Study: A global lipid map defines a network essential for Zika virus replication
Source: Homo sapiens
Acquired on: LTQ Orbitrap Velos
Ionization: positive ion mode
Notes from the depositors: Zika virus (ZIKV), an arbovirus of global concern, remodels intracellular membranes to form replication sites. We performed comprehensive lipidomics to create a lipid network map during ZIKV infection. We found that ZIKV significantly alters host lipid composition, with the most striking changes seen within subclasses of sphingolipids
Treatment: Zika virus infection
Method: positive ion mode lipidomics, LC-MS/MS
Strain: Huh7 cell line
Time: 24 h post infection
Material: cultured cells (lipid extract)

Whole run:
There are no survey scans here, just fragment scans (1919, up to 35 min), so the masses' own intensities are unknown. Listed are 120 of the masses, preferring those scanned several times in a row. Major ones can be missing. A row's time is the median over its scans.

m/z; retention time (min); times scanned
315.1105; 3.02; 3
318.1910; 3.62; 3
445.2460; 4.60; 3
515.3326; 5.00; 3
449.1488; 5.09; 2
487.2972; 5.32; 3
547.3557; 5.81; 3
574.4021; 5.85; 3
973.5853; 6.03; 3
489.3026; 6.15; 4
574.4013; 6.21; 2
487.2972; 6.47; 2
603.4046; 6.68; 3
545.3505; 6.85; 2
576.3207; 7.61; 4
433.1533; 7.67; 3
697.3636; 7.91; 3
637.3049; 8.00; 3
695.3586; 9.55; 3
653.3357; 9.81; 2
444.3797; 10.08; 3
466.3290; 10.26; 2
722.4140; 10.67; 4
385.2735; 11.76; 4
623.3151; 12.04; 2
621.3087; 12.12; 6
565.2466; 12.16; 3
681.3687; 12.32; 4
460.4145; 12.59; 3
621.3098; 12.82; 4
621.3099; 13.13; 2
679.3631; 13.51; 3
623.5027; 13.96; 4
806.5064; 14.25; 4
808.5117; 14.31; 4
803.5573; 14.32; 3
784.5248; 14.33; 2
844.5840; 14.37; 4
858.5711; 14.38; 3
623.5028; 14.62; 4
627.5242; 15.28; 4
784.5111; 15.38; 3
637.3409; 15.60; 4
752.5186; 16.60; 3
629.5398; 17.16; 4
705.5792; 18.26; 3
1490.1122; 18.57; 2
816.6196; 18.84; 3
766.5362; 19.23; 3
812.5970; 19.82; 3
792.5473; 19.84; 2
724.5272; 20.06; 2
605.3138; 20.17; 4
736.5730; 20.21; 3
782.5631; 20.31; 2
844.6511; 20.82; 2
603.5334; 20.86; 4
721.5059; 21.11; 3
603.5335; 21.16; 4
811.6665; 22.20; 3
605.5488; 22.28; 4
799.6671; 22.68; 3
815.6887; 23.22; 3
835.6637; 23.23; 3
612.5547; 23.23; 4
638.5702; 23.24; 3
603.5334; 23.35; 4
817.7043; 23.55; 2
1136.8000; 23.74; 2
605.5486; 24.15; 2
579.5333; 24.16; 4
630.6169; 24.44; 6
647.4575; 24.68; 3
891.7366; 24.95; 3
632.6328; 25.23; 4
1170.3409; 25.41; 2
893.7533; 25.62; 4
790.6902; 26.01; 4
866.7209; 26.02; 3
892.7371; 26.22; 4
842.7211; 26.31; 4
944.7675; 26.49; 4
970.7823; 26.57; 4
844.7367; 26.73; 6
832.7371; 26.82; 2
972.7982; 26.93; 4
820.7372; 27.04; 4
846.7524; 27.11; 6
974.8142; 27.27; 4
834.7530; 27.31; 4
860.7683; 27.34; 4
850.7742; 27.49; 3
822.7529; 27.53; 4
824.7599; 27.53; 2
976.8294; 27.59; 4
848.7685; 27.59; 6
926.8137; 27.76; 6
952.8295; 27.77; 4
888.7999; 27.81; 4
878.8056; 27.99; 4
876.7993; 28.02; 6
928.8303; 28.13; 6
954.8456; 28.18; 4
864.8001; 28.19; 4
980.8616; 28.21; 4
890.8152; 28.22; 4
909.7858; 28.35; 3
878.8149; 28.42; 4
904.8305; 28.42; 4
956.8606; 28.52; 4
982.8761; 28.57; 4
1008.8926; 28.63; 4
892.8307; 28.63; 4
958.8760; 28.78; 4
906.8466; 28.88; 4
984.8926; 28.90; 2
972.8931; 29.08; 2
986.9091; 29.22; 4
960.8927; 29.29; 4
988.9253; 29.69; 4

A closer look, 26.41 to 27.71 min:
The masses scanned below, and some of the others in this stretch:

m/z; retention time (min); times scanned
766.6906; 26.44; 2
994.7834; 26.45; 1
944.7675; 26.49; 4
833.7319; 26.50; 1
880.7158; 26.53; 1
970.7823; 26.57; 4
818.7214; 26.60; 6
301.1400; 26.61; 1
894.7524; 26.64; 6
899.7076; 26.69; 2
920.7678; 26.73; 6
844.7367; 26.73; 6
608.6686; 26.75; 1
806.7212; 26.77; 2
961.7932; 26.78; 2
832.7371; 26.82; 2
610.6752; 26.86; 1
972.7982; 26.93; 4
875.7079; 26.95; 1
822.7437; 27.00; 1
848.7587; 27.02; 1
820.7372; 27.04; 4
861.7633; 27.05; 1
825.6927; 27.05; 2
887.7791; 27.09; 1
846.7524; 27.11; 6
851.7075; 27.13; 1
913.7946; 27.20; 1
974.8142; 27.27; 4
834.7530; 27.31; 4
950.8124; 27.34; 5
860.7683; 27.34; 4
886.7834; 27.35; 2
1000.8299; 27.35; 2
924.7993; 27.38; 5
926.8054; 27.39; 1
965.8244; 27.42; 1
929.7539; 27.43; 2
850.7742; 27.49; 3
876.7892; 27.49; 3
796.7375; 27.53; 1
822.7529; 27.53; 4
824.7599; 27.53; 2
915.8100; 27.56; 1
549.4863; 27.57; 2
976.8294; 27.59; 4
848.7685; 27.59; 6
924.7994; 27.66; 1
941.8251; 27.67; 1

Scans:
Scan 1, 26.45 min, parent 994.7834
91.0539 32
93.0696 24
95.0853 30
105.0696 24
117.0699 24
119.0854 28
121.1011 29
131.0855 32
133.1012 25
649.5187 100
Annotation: Lipid: TG 62:13 (C65H100O6, [M+NH4]+).
Fragment ions:
- 91.0539 C7H7+
- 93.0696 C7H9+
- 95.0853 C7H11+
- 105.0696 C8H9+
- 117.0699 C9H9+
- 119.0854 C9H11+
- 121.1011 C9H13+
- 131.0855 C10H11+
- 133.1012 C10H13+
- 649.5187 C43H69O4+

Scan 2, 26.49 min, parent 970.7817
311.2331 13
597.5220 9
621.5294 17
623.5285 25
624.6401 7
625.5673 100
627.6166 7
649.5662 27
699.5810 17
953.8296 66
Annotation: Best ion formula, uncertain: C63H104NO6+.

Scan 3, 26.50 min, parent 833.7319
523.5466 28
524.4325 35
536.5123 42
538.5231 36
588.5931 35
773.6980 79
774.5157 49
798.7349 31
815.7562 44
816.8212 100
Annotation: Best ion formula, uncertain: C51H97N2O6+. This ion alone may not settle the call.

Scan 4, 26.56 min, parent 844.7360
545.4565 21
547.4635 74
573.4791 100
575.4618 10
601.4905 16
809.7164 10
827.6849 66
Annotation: The ion is C53H98NO6+.

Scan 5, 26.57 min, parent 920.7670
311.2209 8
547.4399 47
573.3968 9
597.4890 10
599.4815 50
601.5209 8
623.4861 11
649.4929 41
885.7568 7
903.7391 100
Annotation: The ion is C59H102NO6+.

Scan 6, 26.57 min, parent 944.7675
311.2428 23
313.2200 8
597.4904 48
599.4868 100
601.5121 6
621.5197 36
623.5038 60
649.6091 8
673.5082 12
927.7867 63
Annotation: The ion is C61H102NO6+.

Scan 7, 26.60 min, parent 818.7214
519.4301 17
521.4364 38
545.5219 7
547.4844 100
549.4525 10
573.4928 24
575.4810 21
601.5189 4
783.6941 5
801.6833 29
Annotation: The ion is C51H96NO6+.

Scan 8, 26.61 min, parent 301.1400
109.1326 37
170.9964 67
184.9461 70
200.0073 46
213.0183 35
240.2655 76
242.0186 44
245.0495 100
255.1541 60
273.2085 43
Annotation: Best ion formula, uncertain: C16H22NaO4+. This scan alone may not settle the call.

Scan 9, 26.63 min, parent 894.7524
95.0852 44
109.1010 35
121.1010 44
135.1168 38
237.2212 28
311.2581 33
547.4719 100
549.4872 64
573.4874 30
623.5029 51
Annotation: [M+NH4]+ of TG 54:7, C57H96O6 (rule-based lipid annotation).
Fragment ions:
- 95.0852 C7H11+
- 109.1010 C8H13+
- 121.1010 C9H13+
- 135.1168 C10H15+
- 237.2212 C16H29O+
- 311.2581 C19H35O3+
- 547.4719 C35H63O4+
- 549.4872 C35H65O4+
- 573.4874 C37H65O4+
- 623.5029 C41H67O4+

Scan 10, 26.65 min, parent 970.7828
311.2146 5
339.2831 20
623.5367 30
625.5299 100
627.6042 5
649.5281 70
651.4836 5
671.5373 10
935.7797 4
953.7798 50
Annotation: Best ion formula, uncertain: C63H104NO6+.
Fragment ions:
- 623.5367 C42H71O3+
- 649.5281 C39H71NO6+•
- 671.5373 C46H71O3+
- 953.7798 C63H103NO5+•

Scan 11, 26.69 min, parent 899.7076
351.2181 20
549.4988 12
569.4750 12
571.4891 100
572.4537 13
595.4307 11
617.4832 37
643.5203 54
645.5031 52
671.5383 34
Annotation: Elutes with scan 9, and together they fit one molecule, C57H96O6, as [M+NH4]+ there and [M+Na]+ here. So this ion is probably C57H96NaO6+.
Fragment ions:
- 549.4988 C37H66NaO+
- 571.4891 C41H63O+
- 572.4537 C38H61NaO2+•
- 595.4307 C36H60NaO5+

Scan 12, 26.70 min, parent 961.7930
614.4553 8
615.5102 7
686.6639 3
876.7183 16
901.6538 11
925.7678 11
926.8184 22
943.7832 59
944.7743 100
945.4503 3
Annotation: The ion is C61H105N2O6+. This ion alone may not settle the call.

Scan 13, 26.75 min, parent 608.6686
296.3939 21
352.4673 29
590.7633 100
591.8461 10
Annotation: Likely inorganic or metal-containing ion. This scan alone may not settle the call.

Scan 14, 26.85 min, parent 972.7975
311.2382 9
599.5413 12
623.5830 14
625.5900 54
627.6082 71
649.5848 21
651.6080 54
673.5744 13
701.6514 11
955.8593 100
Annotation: The ion is C63H106NO6+. This scan alone may not settle the call.
Fragment ions:
- 625.5900 C43H77O2+
- 627.6082 C43H79O2+
- 651.6080 C45H79O2+
- 673.5744 C43H77O5+

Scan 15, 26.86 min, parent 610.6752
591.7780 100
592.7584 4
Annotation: Best ion formula, uncertain: C41H86NO+. What was isolated is the M+2 isotope of that ion.

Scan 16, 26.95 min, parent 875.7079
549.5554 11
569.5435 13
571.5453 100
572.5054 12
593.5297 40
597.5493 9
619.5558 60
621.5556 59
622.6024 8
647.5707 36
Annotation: Best ion formula, uncertain: C55H96NaO6+.
Fragment ions:
- 571.5453 C39H71O2+
- 593.5297 C41H69O2+
- 621.5556 C41H74NaO2+
- 647.5707 C43H76NaO2+

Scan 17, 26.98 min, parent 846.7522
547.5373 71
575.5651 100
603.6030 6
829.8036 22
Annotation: Best ion formula, uncertain: C53H100NO6+. This scan alone may not settle the call.

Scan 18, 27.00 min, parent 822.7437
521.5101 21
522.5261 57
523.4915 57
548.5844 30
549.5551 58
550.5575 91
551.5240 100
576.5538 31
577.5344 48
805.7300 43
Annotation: The ion is C51H98NO6+. What was isolated is the M+2 isotope of that ion.

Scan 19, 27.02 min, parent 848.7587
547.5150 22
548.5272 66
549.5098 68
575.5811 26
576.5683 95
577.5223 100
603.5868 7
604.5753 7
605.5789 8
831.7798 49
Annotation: Best ion formula, uncertain: C53H100NO6+. What was isolated is the M+2 isotope of that ion.

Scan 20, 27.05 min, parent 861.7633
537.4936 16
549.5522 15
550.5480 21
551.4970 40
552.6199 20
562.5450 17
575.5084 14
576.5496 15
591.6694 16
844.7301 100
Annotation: The ion is C53H101N2O6+. This ion alone may not settle the call.

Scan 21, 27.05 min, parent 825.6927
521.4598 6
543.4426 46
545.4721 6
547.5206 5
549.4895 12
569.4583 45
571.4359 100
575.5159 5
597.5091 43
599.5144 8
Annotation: Best ion formula, uncertain: C51H94NaO6+.

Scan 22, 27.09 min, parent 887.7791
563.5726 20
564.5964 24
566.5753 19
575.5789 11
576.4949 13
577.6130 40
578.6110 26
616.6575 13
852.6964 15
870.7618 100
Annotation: Best ion formula, uncertain: C55H103N2O6+. This ion alone may not settle the call.

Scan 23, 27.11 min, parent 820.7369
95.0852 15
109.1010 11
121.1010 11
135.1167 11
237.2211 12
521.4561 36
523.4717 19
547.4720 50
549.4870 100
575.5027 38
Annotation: Lipid: TG 48:2 (C51H94O6, [M+NH4]+). Only the total of carbons and double bonds is known.
Fragment ions:
- 95.0852 C7H11+
- 109.1010 C8H13+
- 121.1010 C9H13+
- 135.1167 C10H15+
- 237.2211 C16H29O+
- 521.4561 C33H61O4+
- 523.4717 C33H63O4+
- 547.4720 C35H63O4+
- 549.4870 C35H65O4+
- 575.5027 C37H67O4+

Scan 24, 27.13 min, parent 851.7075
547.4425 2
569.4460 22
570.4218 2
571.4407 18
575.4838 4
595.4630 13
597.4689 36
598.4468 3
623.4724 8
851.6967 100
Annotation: The ion is C53H96NaO6+. This scan alone may not settle the call.

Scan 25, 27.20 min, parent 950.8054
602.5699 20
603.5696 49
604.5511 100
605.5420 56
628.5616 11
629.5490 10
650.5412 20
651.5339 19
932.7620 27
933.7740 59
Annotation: Best ion formula, uncertain: C61H106NO6+. What was isolated is the M+2 isotope of that ion.

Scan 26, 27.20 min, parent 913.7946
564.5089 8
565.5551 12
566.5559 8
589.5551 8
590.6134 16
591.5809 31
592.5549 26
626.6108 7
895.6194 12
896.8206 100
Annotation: The ion is C57H105N2O6+. This ion alone may not settle the call.

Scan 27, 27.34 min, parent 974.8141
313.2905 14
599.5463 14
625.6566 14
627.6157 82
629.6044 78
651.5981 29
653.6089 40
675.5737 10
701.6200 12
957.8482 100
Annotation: Best ion formula, uncertain: C63H108NO6+.

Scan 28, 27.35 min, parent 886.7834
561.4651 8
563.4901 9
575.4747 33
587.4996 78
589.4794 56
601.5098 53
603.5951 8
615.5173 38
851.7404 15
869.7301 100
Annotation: Best ion formula, uncertain: C56H104NO6+. This scan alone may not settle the call.

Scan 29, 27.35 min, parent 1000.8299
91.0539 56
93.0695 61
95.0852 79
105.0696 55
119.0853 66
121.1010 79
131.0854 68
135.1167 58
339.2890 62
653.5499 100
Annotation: Level 3: TG 62:10 | C65H106O6 | [M+NH4]+.
Fragment ions:
- 91.0539 C7H7+
- 93.0695 C7H9+
- 95.0852 C7H11+
- 105.0696 C8H9+
- 119.0853 C9H11+
- 121.1010 C9H13+
- 131.0854 C10H11+
- 135.1167 C10H15+
- 339.2890 C21H39O3+
- 653.5499 C43H73O4+

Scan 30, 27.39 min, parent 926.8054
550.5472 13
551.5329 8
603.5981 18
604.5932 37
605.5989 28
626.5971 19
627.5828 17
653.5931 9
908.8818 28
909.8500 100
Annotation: The ion is C59H106NO6+. What was isolated is the M+2 isotope of that ion.

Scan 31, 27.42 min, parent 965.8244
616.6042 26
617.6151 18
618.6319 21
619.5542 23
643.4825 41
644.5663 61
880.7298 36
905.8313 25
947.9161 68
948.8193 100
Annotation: Best ion formula, uncertain: C61H109N2O6+. This ion alone may not settle the call.

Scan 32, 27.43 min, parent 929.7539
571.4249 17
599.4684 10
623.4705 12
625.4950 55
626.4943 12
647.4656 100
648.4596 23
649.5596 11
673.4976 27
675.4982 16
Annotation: Best ion formula, uncertain: C59H102NaO6+.
Fragment ions:
- 599.4684 C38H63O5+
- 625.4950 C42H66NaO2+
- 647.4656 C40H64NaO5+

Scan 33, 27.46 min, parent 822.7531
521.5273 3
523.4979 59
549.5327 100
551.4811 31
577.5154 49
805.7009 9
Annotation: Best ion formula, uncertain: C51H100NO6+.

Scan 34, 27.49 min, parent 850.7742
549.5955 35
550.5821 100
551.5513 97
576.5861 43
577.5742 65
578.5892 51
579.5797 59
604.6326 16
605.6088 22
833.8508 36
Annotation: Best ion formula, uncertain: C53H102NO6+. What was isolated is the M+2 isotope of that ion.

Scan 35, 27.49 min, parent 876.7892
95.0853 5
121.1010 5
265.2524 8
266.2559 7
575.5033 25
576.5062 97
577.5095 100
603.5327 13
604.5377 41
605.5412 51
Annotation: Best ion formula, uncertain: C55H104NO6+. What was isolated is the M+2 isotope of that ion.

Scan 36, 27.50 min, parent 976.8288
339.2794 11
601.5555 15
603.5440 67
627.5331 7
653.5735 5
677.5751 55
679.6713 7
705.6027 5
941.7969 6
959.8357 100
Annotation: Best ion formula, uncertain: C63H110NO6+.
Fragment ions:
- 601.5555 C40H73O3+
- 627.5331 C41H71O4+
- 677.5751 C45H75NO3+•
- 705.6027 C44H81O6+
- 941.7969 C63H105O5+ loss of H2O + NH3

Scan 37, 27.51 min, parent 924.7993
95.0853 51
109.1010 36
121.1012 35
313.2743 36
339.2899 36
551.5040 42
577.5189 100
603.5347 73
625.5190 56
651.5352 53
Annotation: Level 3: TG 56:6 | C59H102O6 | [M+NH4]+. Sum composition; the individual chains are not resolved.
Fragment ions:
- 95.0853 C7H11+
- 109.1010 C8H13+
- 121.1012 C9H13+
- 313.2743 C19H37O3+
- 339.2899 C21H39O3+
- 551.5040 C35H67O4+
- 577.5189 C37H69O4+
- 603.5347 C39H71O4+
- 625.5190 C41H69O4+
- 651.5352 C43H71O4+

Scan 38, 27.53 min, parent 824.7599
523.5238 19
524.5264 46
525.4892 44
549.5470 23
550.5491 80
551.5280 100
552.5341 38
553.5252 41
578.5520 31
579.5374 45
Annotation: Best ion formula, uncertain: C51H100NO6+. What was isolated is the M+2 isotope of that ion.

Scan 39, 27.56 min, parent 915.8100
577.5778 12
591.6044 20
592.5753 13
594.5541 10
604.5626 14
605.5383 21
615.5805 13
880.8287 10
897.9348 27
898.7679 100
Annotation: Best ion formula, uncertain: C57H107N2O6+. This ion alone may not settle the call.

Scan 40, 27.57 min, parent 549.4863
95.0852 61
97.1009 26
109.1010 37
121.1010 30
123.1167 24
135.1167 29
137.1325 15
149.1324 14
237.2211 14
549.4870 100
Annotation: The ion is C35H65O4+.
Fragment ions:
- 95.0852 C7H11+
- 97.1009 C7H13+
- 109.1010 C8H13+
- 121.1010 C9H13+
- 123.1167 C9H15+
- 135.1167 C10H15+
- 137.1325 C10H17+
- 149.1324 C11H17+
- 237.2211 C16H29O+
- 549.4870 C35H65O4+ (precursor)

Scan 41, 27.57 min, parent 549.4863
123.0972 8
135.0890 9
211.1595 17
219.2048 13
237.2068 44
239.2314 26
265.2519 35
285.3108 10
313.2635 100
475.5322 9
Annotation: Best ion formula, uncertain: C35H65O4+. Much of the strong signal is not assigned to this ion.

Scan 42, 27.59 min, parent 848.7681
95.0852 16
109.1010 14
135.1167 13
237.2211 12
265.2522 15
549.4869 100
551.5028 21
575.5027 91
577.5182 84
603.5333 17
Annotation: Level 3: TG 50:2 | C53H98O6 | [M+NH4]+.
Fragment ions:
- 95.0852 C7H11+
- 109.1010 C8H13+
- 135.1167 C10H15+
- 237.2211 C16H29O+
- 265.2522 C18H33O+
- 549.4869 C35H65O4+
- 551.5028 C35H67O4+
- 575.5027 C37H67O4+
- 577.5182 C37H69O4+
- 603.5333 C39H71O4+

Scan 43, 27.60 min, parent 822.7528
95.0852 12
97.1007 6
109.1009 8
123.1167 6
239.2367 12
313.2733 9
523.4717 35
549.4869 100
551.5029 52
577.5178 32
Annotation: [M+NH4]+ of TG 48:1, C51H96O6 (rule-based lipid annotation). Sum composition; the individual chains are not resolved.
Fragment ions:
- 95.0852 C7H11+
- 97.1007 C7H13+
- 109.1009 C8H13+
- 123.1167 C9H15+
- 239.2367 C16H31O+
- 313.2733 C19H37O3+
- 523.4717 C33H63O4+
- 549.4869 C35H65O4+
- 551.5029 C35H67O4+
- 577.5178 C37H69O4+

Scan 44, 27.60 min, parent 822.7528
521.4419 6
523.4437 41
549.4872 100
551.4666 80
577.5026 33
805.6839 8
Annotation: Likely formula C51H96O6 ([M+NH4]+, ion C51H100NO6+).
Fragment ions:
- 549.4872 C35H65O4+
- 551.4666 C34H63O5+

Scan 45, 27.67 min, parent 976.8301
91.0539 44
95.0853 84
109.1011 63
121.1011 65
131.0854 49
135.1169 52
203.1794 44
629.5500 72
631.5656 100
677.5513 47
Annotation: triacylglycerol; TG 60:8; C63H106O6; [M+NH4]+. Only the total of carbons and double bonds is known.
Fragment ions:
- 91.0539 C7H7+
- 95.0853 C7H11+
- 109.1011 C8H13+
- 121.1011 C9H13+
- 131.0854 C10H11+
- 135.1169 C10H15+
- 203.1794 C15H23+
- 629.5500 C41H73O4+
- 631.5656 C41H75O4+
- 677.5513 C45H73O4+

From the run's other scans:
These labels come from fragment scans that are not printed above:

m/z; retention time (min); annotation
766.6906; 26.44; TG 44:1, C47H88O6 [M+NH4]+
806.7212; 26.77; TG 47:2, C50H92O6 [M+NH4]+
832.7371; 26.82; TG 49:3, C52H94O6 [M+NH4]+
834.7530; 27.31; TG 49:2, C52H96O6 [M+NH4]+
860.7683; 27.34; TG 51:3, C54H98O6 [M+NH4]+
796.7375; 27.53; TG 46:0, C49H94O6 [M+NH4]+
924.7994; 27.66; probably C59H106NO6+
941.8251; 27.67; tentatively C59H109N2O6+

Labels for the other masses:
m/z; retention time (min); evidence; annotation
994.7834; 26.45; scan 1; TG 62:13, C65H100O6 [M+NH4]+
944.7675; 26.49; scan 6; probably C61H102NO6+
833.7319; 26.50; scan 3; tentatively C51H97N2O6+
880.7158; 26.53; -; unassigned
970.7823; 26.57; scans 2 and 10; tentatively C63H104NO6+
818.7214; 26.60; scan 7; probably C51H96NO6+
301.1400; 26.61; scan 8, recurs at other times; tentatively C16H22NaO4+ (perhaps background, or a peak's tail)
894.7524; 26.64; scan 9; TG 54:7, C57H96O6 [M+NH4]+
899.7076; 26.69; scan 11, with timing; probably [M+Na]+ of the molecule that gives 894.7524 (TG 54:7)
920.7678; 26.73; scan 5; probably C59H102NO6+
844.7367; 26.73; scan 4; probably C53H98NO6+
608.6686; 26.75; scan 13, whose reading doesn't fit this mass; unassigned
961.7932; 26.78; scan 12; probably C61H105N2O6+
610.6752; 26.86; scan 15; perhaps an isotope peak of C41H86NO+
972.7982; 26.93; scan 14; probably C63H106NO6+
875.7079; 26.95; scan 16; tentatively C55H96NaO6+
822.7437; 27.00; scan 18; perhaps an isotope peak of C51H98NO6+
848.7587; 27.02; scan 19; perhaps an isotope peak of C53H100NO6+
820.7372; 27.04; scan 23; TG 48:2, C51H94O6 [M+NH4]+
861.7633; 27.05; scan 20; probably C53H101N2O6+
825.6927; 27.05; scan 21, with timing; probably [M+Na]+ of the molecule that gives 820.7372 (TG 48:2)
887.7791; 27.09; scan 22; tentatively C55H103N2O6+
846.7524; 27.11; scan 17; tentatively C53H100NO6+
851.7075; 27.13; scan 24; probably C53H96NaO6+
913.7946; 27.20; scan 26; probably C57H105N2O6+
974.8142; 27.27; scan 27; tentatively C63H108NO6+
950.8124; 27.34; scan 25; perhaps an isotope peak of C61H106NO6+
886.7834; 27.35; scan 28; tentatively C56H104NO6+
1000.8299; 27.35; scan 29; TG 62:10, C65H106O6 [M+NH4]+
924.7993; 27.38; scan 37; TG 56:6, C59H102O6 [M+NH4]+
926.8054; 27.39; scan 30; perhaps an isotope peak of C59H106NO6+
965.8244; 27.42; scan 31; tentatively C61H109N2O6+
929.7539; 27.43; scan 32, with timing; probably [M+Na]+ of the molecule that gives 924.7993 (TG 56:6)
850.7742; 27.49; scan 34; perhaps an isotope peak of C53H102NO6+
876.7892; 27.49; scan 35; perhaps an isotope peak of C55H104NO6+
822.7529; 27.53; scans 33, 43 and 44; TG 48:1, C51H96O6 [M+NH4]+
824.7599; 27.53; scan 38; perhaps an isotope peak of C51H100NO6+
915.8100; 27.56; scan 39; tentatively C57H107N2O6+
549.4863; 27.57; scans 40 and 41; C35H65O4+
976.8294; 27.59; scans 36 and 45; TG 60:8, C63H106O6 [M+NH4]+
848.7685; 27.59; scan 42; TG 50:2, C53H98O6 [M+NH4]+

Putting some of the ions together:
- At 26.64 min, 2 masses probably come from one molecule, TG 54:7 (C57H96O6): 894.7524 [M+NH4]+ and 899.7076 [M+Na]+.
- At 27.04 min, 2 masses probably come from one molecule, TG 48:2 (C51H94O6): 820.7372 [M+NH4]+ and 825.6927 [M+Na]+.
- At 27.38 min, 2 masses probably come from one molecule, TG 56:6 (C59H102O6): 924.7993 [M+NH4]+ and 929.7539 [M+Na]+.